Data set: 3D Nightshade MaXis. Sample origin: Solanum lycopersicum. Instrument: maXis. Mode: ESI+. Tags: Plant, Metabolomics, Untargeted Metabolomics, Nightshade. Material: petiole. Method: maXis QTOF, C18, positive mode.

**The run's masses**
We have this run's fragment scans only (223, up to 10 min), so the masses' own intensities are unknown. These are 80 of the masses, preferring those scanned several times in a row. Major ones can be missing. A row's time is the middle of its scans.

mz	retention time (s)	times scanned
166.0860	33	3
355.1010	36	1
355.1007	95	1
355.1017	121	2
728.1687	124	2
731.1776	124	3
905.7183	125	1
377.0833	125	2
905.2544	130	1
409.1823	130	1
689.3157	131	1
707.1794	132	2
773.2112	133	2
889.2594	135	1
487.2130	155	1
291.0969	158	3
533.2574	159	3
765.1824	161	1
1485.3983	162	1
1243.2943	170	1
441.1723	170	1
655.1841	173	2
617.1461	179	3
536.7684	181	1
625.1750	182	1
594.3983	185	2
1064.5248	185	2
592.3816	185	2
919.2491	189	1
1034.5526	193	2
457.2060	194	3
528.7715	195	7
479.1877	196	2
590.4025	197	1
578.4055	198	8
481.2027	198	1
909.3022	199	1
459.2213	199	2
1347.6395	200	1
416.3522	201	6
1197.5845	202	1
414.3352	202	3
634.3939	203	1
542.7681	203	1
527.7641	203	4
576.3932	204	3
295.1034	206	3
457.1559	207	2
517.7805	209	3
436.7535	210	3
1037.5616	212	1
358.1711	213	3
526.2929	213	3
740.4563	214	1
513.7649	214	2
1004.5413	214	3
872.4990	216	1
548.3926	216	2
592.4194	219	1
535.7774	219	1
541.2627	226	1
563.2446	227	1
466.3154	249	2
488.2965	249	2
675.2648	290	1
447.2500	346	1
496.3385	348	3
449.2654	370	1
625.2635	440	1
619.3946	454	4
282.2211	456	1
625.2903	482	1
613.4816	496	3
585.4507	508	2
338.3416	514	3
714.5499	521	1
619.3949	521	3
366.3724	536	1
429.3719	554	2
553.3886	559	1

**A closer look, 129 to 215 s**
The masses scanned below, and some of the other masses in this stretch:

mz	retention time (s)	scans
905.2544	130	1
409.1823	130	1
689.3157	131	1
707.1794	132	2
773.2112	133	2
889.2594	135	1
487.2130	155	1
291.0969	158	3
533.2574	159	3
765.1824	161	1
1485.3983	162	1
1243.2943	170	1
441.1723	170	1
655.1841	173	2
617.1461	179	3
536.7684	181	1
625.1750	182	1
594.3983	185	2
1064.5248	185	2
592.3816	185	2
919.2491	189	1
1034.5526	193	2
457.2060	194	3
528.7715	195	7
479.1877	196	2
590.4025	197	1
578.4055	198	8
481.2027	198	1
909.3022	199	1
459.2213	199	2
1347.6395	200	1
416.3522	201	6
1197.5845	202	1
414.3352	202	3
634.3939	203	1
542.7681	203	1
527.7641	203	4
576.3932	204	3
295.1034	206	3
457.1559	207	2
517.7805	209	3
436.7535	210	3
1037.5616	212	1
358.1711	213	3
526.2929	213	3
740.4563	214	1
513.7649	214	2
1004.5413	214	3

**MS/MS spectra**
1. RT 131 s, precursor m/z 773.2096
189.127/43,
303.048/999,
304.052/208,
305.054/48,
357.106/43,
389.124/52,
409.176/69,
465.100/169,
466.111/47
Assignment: [M+H]+ of C33H40O21; a weak lead is CC1OC(OCC2OC(Oc3cc(O)c4c(=O)c(OC5OC(CO)C(O)C(O)C5O)c(-c5ccc(O)c(O)c5)oc4c3)C(O)C(O)C2O)C(O)C(O)C1O or something close to it. Estimated probability 0.53.
Peak formulas, by exact mass: 189.127 C13H17O+ | 303.048 C15H11O7+ | 389.124 C20H21O8+ | 465.100 C21H21O12+

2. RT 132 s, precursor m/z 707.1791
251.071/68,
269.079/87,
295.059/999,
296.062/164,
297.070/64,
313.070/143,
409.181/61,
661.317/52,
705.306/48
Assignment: Tentatively O=C(OC1CC(O)(C(=O)O)CC(O)C1O)C1=Cc2cc(O)c(O)cc2C(c2ccc(O)c(O)c2)C1C(=O)OC1CC(O)(C(=O)O)CC(O)C1O (C32H34O18, [M+H]+). Estimated probability 0.50.
Peak formulas, by exact mass: 251.071 C16H11O3+ | 295.059 C17H11O5+ | 313.070 C17H13O6+ | 409.181 C28H25O3+
Structure candidates for C32H34O18 [M+H]+, most likely first: O=C(OC1CC(O)(C(=O)O)CC(O)C1O)C1=Cc2cc(O)c(O)cc2C(c2ccc(O)c(O)c2)C1C(=O)OC1CC(O)(C(=O)O)CC(O)C1O: 0.50 | O=C(C=Cc1cc(O)c2c(c1)C(c1ccc(O)c(O)c1)C(C(=O)OC1CC(O)(C(=O)O)CC(O)C1O)O2)OC1CC(O)(C(=O)O)CC(O)C1O: 0.04 | O=C(C=Cc1ccc(O)c2c1C(C(=O)OC1CC(O)(C(=O)O)CC(O)C1O)C(c1ccc(O)c(O)c1)O2)OC1CC(O)(C(=O)O)CC(O)C1O: 0.04 | O=C(C=Cc1cc(O)c2c(c1)C(C(=O)OC1CC(O)(C(=O)O)CC(O)C1O)C(c1ccc(O)c(O)c1)O2)OC1CC(O)(C(=O)O)CC(O)C1O: 0.03 | something else: 0.39

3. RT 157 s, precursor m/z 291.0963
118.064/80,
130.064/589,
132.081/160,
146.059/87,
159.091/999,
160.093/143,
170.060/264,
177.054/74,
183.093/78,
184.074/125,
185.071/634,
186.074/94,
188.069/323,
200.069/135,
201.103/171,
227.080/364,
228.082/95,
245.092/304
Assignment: Tentatively Malonyltryptophan, O=C(O)CC(=O)NC(Cc1c[nH]c2ccccc12)C(=O)O (C14H14N2O5, [M+H]+). Estimated probability 0.66. Class: Carboxylic acids and derivatives.
Peak formulas, by exact mass: 130.064 C9H8N+ | 132.081 C9H10N+ | 159.091 C10H11N2+ | 170.060 C11H8NO+ | 177.054 C10H9O3+ | 183.093 C12H11N2+ | 185.071 C11H9N2O+ | 200.069 C9H12O5+• | 201.103 C12H13N2O+ (loss of C2H2O4) | 227.080 C13H11N2O2+ (loss of CH2O2 + H2O) | 245.092 C13H13N2O3+ (loss of CH2O2)
Structure candidates for C14H14N2O5 [M+H]+, most likely first: Malonyltryptophan, O=C(O)CC(=O)NC(Cc1c[nH]c2ccccc12)C(=O)O: 0.66 | something else: 0.34

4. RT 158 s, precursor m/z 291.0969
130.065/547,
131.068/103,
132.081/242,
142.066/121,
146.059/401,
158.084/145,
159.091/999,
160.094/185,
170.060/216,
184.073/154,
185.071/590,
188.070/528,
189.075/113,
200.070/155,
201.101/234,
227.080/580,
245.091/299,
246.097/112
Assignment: Tentatively Malonyltryptophan, O=C(O)CC(=O)NC(Cc1c[nH]c2ccccc12)C(=O)O (C14H14N2O5, [M+H]+). Estimated probability 0.66.
Peak formulas, by exact mass: 130.065 C9H8N+ | 132.081 C9H10N+ | 142.066 C10H8N+ | 146.059 C9H8NO+ | 158.084 C10H10N2+• | 159.091 C10H11N2+ | 170.060 C11H8NO+ | 185.071 C11H9N2O+ | 188.070 C11H10NO2+ | 200.070 C12H10NO2+ (loss of C2H5NO3) | 201.101 C12H13N2O+ (loss of C2H2O4) | 227.080 C10H13NO5+• | 245.091 C13H13N2O3+ (loss of CH2O2)
Structure candidates for C14H14N2O5 [M+H]+, most likely first: Malonyltryptophan, O=C(O)CC(=O)NC(Cc1c[nH]c2ccccc12)C(=O)O: 0.66 | something else: 0.34

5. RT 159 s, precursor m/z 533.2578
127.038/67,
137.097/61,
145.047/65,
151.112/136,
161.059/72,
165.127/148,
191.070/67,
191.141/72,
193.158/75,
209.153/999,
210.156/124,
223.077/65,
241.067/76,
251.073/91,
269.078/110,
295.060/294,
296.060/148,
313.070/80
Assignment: Ion C25H41O12+, likely [M+H]+ of C25H40O12; structure open. This scan alone may not settle the call. Estimated probability 0.71.
Peak formulas, by exact mass: 137.097 C9H13O+ | 151.112 C10H15O+ | 165.127 C11H17O+ | 191.070 C11H11O3+ | 193.158 C13H21O+ | 209.153 C13H21O2+ | 223.077 C15H11O2+

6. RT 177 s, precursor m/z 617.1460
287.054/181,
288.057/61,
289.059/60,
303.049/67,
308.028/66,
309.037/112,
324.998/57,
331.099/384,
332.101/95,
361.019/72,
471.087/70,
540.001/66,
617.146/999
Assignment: [M+Na]+ of C27H30O15; probably kaempferol-3-O-rutinoside, CC1OC(OCC2OC(Oc3c(-c4ccc(O)cc4)oc4cc(O)cc(O)c4c3=O)C(O)C(O)C2O)C(O)C(O)C1O or a near isomer. Estimated probability 0.84. Class: Flavonoids.
Peak formulas, by exact mass: 308.028 C15H9NaO6+• | 309.037 C15H10NaO6+ | 361.019 C16H9O10+ | 617.146 precursor

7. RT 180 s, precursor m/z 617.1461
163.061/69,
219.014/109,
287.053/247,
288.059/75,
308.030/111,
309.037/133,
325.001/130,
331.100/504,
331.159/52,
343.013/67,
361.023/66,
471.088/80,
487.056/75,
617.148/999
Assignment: [M+Na]+ of C27H30O15; probably kaempferol-3-O-rutinoside, CC1OC(OCC2OC(Oc3c(-c4ccc(O)cc4)oc4cc(O)cc(O)c4c3=O)C(O)C(O)C2O)C(O)C(O)C1O or a near isomer. Estimated probability 0.83.
Peak formulas, by exact mass: 163.061 C6H11O5+ | 219.014 C7H7O8+ | 287.053 C13H12NaO6+ | 309.037 C15H10NaO6+ | 331.100 C12H20NaO9+ | 471.088 C21H20NaO11+ | 617.148 precursor

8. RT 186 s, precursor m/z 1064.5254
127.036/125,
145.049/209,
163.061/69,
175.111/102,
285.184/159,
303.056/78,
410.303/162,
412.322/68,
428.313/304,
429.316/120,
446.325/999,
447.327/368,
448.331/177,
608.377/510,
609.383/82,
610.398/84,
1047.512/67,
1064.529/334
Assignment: Ion C50H82NO23+, likely [M+H]+ of C50H81NO23; structure open. Estimated probability 0.81.
Peak formulas, by exact mass: 145.049 C6H9O4+ | 163.061 C6H11O5+ | 175.111 C12H15O+ | 285.184 C19H25O2+ | 303.056 C8H15O12+ | 410.303 C24H42O5+• | 412.322 C27H42NO2+ | 446.325 C27H44NO4+ | 609.383 C30H57O12+ | 610.398 C33H56NO9+ | 1064.529 precursor

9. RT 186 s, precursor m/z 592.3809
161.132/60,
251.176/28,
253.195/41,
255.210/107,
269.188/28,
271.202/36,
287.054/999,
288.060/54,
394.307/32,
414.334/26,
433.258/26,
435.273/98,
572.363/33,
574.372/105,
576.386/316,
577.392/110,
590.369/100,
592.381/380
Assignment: Tentative composition C33H54NO8+. Estimated probability 0.67.
Peak formulas, by exact mass: 161.132 C12H17+ | 253.195 C19H25+ | 255.210 C19H27+ | 287.054 C15H11O6+ | 435.273 C25H39O6+ | 574.372 C33H52NO7+ (loss of H2O) | 592.381 precursor

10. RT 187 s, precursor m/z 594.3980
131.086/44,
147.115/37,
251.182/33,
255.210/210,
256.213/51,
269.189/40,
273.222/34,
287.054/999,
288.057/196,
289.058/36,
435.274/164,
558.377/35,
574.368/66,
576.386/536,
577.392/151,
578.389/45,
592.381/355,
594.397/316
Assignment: Tentative composition C33H56NO8+. Estimated probability 0.85.
Peak formulas, by exact mass: 131.086 C10H11+ | 255.210 C19H27+ | 287.054 C15H11O6+ | 435.274 C25H39O6+ | 576.386 C33H54NO7+ (loss of H2O) | 594.397 precursor

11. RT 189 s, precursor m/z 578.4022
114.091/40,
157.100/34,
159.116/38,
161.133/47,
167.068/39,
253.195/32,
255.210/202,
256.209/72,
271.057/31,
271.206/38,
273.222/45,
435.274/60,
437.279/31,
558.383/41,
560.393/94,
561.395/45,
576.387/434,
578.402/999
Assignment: Ion C33H56NO7+, likely [M+H]+ of C33H55NO7; structure open.

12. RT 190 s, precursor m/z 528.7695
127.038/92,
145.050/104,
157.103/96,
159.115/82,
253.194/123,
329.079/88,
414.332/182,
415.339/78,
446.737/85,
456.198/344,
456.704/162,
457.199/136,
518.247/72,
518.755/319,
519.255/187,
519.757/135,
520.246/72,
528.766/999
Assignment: No formula scored well. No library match.

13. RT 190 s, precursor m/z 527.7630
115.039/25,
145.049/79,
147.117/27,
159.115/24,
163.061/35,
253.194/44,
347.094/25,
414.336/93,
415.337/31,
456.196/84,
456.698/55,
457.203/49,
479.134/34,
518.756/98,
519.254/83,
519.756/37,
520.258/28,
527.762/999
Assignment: By mass alone: 147.117 C11H15+, 115.039 C5H7O3+. No formula scored well. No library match.

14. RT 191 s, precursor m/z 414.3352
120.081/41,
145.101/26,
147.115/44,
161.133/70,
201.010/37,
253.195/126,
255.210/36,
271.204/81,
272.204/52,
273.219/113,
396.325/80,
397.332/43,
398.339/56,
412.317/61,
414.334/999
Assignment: [M+H]+ of C27H43NO2; a weak lead is Solasodine, CC1CCC2(NC1)OC1CC3C4CC=C5CC(O)CCC5(C)C4CCC3(C)C1C2C or something close to it. Estimated probability 0.62. Class: Steroids and steroid derivatives.
Peak formulas, by exact mass: 120.081 C8H10N+ | 145.101 C11H13+ | 161.133 C12H17+ | 253.195 C19H25+ | 255.210 C19H27+ | 271.204 C19H27O+ | 396.325 C27H42NO+ (loss of H2O) | 397.332 C27H43NO+• | 414.334 precursor
Structure candidates for C27H43NO2 [M+H]+, most likely first: Solasodine, CC1CCC2(NC1)OC1CC3C4CC=C5CC(O)CCC5(C)C4CCC3(C)C1C2C: 0.39 | CC1CCC2(NC1)OC1CC3C4CCC5CCC=C(O)C5(C)C4CCC3(C)C1C2C: 0.07 | CC1CCC2(NC1)OC1CC3C4CC=C5CC(O)CCC5(C)C4CCC3C1(C)C2C: 0.04 | something else: 0.50

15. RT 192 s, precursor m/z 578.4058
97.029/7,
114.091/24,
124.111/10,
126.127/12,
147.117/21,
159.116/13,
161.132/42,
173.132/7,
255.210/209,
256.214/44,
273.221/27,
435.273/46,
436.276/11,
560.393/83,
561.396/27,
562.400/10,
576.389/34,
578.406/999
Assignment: [M+H]+ of C33H55NO7; a weak lead is CC1CCC2(NC1)OC1CC3C4CCC5CC(OC6OC(CO)C(O)C(O)C6O)CCC5(C)C4CCC3(C)C1C2C or something close to it. Estimated probability 0.54. Class: Steroids and steroid derivatives. This scan alone may not settle the call.
Peak formulas, by exact mass: 114.091 C6H12NO+ | 124.111 C8H14N+ | 126.127 C8H16N+ | 147.117 C11H15+ | 161.132 C12H17+ | 255.210 C19H27+ | 273.221 C19H29O+ | 435.273 C25H39O6+ | 560.393 C33H54NO6+ (loss of H2O) | 578.406 precursor

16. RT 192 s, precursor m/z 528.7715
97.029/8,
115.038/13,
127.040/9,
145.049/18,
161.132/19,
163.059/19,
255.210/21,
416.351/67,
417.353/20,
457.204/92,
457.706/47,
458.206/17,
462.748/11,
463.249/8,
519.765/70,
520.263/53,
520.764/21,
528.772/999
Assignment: By mass alone: 127.040 C6H7O3+, 115.038 C5H7O3+, 97.029 C5H5O2+. No formula scored well. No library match.

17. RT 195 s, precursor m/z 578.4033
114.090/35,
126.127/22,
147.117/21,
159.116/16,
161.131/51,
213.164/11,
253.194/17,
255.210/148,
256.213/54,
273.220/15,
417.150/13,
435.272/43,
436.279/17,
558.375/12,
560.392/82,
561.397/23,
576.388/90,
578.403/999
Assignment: Ion C33H56NO7+, likely [M+H]+ of C33H55NO7; structure open. Estimated probability 0.86. Class: Steroids and steroid derivatives.
Peak formulas, by exact mass: 126.127 C8H16N+ | 147.117 C11H15+ | 159.116 C12H15+ | 213.164 C16H21+ | 253.194 C19H25+ | 255.210 C19H27+ | 273.220 C19H29O+ | 435.272 C25H39O6+ | 560.392 C33H54NO6+ (loss of H2O) | 578.403 precursor
Structure candidates for C33H55NO7 [M+H]+, most likely first: CC1CCC2(NC1)OC1CC3C4CCC5CC(OC6OC(CO)C(O)C(O)C6O)CCC5(C)C4CCC3(C)C1C2C: 0.47 | Capsicastrine, CC1CCC(C(C)C2C(O)CC3C4CC=C5CC(OC6OC(CO)C(O)C(O)C6O)CCC5(C)C4CCC32C)NC1: 0.19 | something else: 0.34

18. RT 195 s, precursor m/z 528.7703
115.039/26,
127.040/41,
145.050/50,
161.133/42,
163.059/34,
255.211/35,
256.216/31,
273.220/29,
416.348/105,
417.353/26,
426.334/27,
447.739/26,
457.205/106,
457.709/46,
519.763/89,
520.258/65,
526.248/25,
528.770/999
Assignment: By mass alone: 161.133 C12H17+, 127.040 C6H7O3+, 115.039 C5H7O3+. No formula scored well. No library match.

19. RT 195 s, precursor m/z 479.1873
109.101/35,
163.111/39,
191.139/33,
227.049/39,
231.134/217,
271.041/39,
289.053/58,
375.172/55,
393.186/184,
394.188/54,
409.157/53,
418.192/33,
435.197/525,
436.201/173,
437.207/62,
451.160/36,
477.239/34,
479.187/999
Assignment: Ion C22H32NaO10+, likely [M+Na]+ of C22H32O10; structure open. This scan alone may not settle the call. Estimated probability 0.89.
Peak formulas, by exact mass: 109.101 C8H13+ | 191.139 C11H20NaO+ | 289.053 C9H14NaO9+ | 393.186 C19H30NaO7+ (loss of C3H2O3) | 435.197 C21H32NaO8+ (loss of CO2) | 451.160 C20H28NaO10+ (loss of C2H4) | 479.187 precursor
Structure candidates for C22H32O10 [M+Na]+, most likely first: CC1=CC(=O)CC(C)(C)C1C=CC(C)OC1OC(COC(=O)CC(=O)O)C(O)C(O)C1O (in silico): 0.17 | something else: 0.83

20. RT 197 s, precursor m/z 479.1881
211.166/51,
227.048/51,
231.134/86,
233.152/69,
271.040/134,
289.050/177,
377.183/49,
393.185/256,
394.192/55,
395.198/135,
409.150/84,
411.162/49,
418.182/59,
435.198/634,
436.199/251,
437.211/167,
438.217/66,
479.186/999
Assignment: Composition C22H32NaO10+; not identified further. This scan alone may not settle the call.

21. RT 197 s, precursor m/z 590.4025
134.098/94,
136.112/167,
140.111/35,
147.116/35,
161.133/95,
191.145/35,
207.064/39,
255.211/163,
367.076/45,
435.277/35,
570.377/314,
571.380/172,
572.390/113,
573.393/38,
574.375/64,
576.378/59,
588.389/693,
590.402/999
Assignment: By mass alone: 161.133 C12H17+, 136.112 C9H14N+, 134.098 C9H12N+. No formula scored well. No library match.

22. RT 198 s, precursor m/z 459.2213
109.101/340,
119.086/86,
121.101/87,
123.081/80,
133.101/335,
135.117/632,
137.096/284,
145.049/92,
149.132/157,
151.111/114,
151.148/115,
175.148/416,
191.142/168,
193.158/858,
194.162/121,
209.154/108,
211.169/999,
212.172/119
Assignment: [M+H]+ of C22H34O10; a weak lead is CC1=CC(=O)CC(C)(C)C1CCC(C)OC1OC(COC(=O)CC(=O)O)C(O)C(O)C1O or something close to it. Estimated probability 0.67. Class: Fatty Acyls.
Peak formulas, by exact mass: 109.101 C8H13+ | 119.086 C9H11+ | 121.101 C9H13+ | 123.081 C8H11O+ | 133.101 C10H13+ | 135.117 C10H15+ | 137.096 C9H13O+ | 145.049 C6H9O4+ | 149.132 C11H17+ | 151.111 C10H15O+ | 151.148 C11H19+ | 175.148 C13H19+ | 191.142 C13H19O+ | 193.158 C13H21O+ | 209.154 C13H21O2+ | 211.169 C13H23O2+

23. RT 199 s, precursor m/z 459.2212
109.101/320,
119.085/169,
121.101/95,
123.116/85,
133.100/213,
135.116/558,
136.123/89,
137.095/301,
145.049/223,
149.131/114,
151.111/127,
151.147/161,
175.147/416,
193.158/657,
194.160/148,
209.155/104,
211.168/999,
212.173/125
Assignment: [M+H]+ of C22H34O10; a weak lead is CC1=CC(=O)CC(C)(C)C1CCC(C)OC1OC(COC(=O)CC(=O)O)C(O)C(O)C1O or something close to it. Estimated probability 0.66.
Peak formulas, by exact mass: 109.101 C8H13+ | 119.085 C9H11+ | 121.101 C9H13+ | 123.116 C9H15+ | 133.100 C10H13+ | 135.116 C10H15+ | 137.095 C9H13O+ | 145.049 C6H9O4+ | 151.111 C10H15O+ | 151.147 C11H19+ | 175.147 C13H19+ | 193.158 C13H21O+ | 209.155 C13H21O2+ | 211.168 C13H23O2+

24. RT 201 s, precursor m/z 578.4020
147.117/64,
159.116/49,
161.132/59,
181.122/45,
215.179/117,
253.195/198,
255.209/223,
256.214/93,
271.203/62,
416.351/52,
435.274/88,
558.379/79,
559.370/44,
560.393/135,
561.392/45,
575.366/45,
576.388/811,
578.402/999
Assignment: Ion C33H56NO7+, likely [M+H]+ of C33H55NO7; structure open.

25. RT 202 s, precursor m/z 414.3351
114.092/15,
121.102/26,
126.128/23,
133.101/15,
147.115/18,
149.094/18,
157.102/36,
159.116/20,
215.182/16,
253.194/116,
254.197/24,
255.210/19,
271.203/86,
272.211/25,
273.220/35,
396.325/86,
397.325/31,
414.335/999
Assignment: Likely Solasodine, CC1CCC2(NC1)OC1CC3C4CC=C5CC(O)CCC5(C)C4CCC3(C)C1C2C (C27H43NO2, [M+H]+). Estimated probability 0.70. Class: Steroids and steroid derivatives.
Peak formulas, by exact mass: 114.092 C6H12NO+ | 121.102 C9H13+ | 126.128 C8H16N+ | 133.101 C10H13+ | 157.102 C12H13+ | 159.116 C12H15+ | 253.194 C19H25+ | 255.210 C19H27+ | 273.220 C19H29O+ | 396.325 C27H42NO+ (loss of H2O) | 414.335 precursor
Structure candidates for C27H43NO2 [M+H]+, most likely first: Solasodine, CC1CCC2(NC1)OC1CC3C4CC=C5CC(O)CCC5(C)C4CCC3(C)C1C2C: 0.70 | CC1=C(CCC(C)CN)OC2CC3C4CC=C5CC(O)CCC5(C)C4CCC3(C)C12: 0.05 | CC1CCC2(NC1)OC1CC3C4CC=C5CC(O)CCC5(C)C4CCC3C1(C)C2C: 0.03 | CC1CCC2(NC1)OC1CC3C4CCC5CCC=C(O)C5(C)C4CCC3(C)C1C2C: 0.03 | something else: 0.19

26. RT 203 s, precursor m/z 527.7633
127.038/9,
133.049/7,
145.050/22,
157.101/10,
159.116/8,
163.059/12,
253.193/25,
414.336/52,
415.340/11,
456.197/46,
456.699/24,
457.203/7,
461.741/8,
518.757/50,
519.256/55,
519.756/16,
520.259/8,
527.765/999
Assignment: By mass alone: 159.116 C12H15+, 157.101 C12H13+. No formula scored well. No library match.

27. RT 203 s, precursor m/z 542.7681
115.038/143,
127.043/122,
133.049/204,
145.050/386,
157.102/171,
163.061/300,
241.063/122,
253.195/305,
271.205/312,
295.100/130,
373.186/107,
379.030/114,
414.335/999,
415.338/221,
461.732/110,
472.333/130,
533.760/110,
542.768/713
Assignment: By mass alone: 157.102 C12H13+. No formula scored well. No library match.

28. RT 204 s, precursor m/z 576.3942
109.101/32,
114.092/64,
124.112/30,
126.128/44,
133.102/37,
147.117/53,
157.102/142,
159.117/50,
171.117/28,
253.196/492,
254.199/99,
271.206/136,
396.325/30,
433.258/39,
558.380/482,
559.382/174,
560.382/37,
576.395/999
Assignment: By mass alone: 171.117 C13H15+, 159.117 C12H15+, 157.102 C12H13+, 147.117 C11H15+, 133.102 C10H13+, 126.128 C8H16N+, 124.112 C8H14N+, 109.101 C8H13+. No formula scored well. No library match.

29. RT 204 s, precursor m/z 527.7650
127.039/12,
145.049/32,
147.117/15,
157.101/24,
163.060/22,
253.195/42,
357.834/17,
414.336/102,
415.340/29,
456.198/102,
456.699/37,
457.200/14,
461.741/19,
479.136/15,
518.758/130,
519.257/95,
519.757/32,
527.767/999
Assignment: By mass alone: 157.101 C12H13+, 147.117 C11H15+. No formula scored well. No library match.

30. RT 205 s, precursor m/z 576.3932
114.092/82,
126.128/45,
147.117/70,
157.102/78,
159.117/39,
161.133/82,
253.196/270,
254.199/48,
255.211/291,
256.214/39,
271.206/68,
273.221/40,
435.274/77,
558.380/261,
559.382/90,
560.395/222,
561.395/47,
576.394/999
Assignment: [M+H]+ of C33H53NO7; a weak lead is 3beta-{O-glucopyranosyloxy}-22alphaN-spirosol-5-ene, CC1CCC2(NC1)OC1CC3C4CC=C5CC(OC6OC(CO)C(O)C(O)C6O)CCC5(C)C4CCC3(C)C1C2C or something close to it. Estimated probability 0.58. Class: Steroids and steroid derivatives.
Peak formulas, by exact mass: 114.092 C6H12NO+ | 126.128 C8H16N+ | 147.117 C11H15+ | 157.102 C12H13+ | 159.117 C12H15+ | 161.133 C12H17+ | 253.196 C19H25+ | 255.211 C19H27+ | 271.206 C19H27O+ | 273.221 C19H29O+ | 435.274 C25H39O6+ | 558.380 C33H52NO6+ (loss of H2O) | 576.394 precursor

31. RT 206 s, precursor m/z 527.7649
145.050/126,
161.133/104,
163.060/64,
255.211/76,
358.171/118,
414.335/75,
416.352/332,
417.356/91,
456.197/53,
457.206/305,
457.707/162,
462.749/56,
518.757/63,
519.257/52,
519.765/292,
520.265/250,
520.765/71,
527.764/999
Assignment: By mass alone: 161.133 C12H17+. No formula scored well. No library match.

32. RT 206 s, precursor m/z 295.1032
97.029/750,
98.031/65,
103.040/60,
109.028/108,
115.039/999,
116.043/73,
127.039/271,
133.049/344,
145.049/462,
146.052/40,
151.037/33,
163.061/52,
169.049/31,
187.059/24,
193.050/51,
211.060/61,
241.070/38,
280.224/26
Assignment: Ion C11H19O9+, likely [M+H]+ of C11H18O9; structure open. Estimated probability 0.82.
Peak formulas, by exact mass: 97.029 C5H5O2+ | 103.040 C4H7O3+ | 109.028 C6H5O2+ | 115.039 C5H7O3+ | 127.039 C6H7O3+ | 133.049 C5H9O4+ | 145.049 C6H9O4+ | 163.061 C6H11O5+ | 193.050 C10H9O4+ | 211.060 C10H11O5+
Structure candidates for C11H20O10 [M+H-H2O]+, most likely first: Vicianose, OC1COC(OCC2OC(O)C(O)C(O)C2O)C(O)C1O: 0.12 | something else: 0.88

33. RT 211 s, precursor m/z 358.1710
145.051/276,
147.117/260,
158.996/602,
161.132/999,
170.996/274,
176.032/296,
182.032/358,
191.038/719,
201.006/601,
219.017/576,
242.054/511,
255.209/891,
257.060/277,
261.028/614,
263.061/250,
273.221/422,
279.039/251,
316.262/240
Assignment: By mass alone: 161.132 C12H17+, 147.117 C11H15+. No formula scored well. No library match.

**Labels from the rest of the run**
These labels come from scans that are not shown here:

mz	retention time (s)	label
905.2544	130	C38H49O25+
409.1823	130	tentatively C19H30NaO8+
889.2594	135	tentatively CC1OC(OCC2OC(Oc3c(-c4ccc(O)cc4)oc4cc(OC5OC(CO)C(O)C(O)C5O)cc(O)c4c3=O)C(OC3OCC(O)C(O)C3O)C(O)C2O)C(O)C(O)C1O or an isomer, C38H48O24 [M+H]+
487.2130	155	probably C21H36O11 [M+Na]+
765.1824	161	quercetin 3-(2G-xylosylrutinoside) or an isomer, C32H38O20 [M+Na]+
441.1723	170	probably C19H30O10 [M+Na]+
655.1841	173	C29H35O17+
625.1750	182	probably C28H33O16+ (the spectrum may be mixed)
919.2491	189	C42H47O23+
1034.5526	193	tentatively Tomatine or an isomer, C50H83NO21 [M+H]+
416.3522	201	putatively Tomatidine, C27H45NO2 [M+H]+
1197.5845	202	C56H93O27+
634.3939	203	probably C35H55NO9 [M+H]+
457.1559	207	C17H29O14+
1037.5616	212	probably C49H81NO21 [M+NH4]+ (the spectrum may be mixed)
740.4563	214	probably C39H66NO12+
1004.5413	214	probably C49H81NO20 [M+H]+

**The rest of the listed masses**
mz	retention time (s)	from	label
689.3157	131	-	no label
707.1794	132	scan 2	tentatively O=C(OC1CC(O)(C(=O)O)CC(O)C1O)C1=Cc2cc(O)c(O)cc2C(c2ccc(O)c(O)c2)C1C(=O)OC1CC(O)(C(=O)O)CC(O)C1O, C32H34O18 [M+H]+
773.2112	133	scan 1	tentatively CC1OC(OCC2OC(Oc3cc(O)c4c(=O)c(OC5OC(CO)C(O)C(O)C5O)c(-c5ccc(O)c(O)c5)oc4c3)C(O)C(O)C2O)C(O)C(O)C1O or an isomer, C33H40O21 [M+H]+
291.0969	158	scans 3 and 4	tentatively Malonyltryptophan, C14H14N2O5 [M+H]+
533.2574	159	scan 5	probably C25H40O12 [M+H]+
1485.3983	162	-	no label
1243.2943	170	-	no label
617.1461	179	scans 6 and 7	likely kaempferol-3-O-rutinoside or an isomer, C27H30O15 [M+Na]+
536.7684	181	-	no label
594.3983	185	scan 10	tentatively C33H56NO8+
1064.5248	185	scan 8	probably C50H81NO23 [M+H]+
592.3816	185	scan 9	tentatively C33H54NO8+
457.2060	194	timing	probably [M+H]+ of the molecule that gives 479.1877 (C22H32O10)
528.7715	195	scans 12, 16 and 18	no label
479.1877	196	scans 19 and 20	probably C22H32O10 [M+Na]+
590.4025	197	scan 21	no label
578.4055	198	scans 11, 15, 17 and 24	tentatively CC1CCC2(NC1)OC1CC3C4CCC5CC(OC6OC(CO)C(O)C(O)C6O)CCC5(C)C4CCC3(C)C1C2C or an isomer, C33H55NO7 [M+H]+
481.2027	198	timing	probably [M+Na]+ of the molecule that gives 459.2213 (C22H34O10)
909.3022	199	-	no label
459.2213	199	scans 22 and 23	tentatively CC1=CC(=O)CC(C)(C)C1CCC(C)OC1OC(COC(=O)CC(=O)O)C(O)C(O)C1O or an isomer, C22H34O10 [M+H]+
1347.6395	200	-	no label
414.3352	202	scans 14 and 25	likely Solasodine, C27H43NO2 [M+H]+
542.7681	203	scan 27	no label
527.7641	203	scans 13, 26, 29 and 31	no label
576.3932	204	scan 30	tentatively 3beta-{O-glucopyranosyloxy}-22alphaN-spirosol-5-ene or an isomer, C33H53NO7 [M+H]+
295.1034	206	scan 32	probably C11H18O9 [M+H]+
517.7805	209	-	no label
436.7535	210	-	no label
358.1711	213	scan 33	no label
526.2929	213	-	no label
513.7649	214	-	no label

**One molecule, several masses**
- At 196 s, 2 masses probably come from one molecule, C22H32O10: 479.1877 [M+Na]+ and 457.2060 [M+H]+.
- At 199 s, 2 masses probably come from one molecule, tentatively CC1=CC(=O)CC(C)(C)C1CCC(C)OC1OC(COC(=O)CC(=O)O)C(O)C(O)C1O or an isomer (C22H34O10): 459.2213 [M+H]+ and 481.2027 [M+Na]+.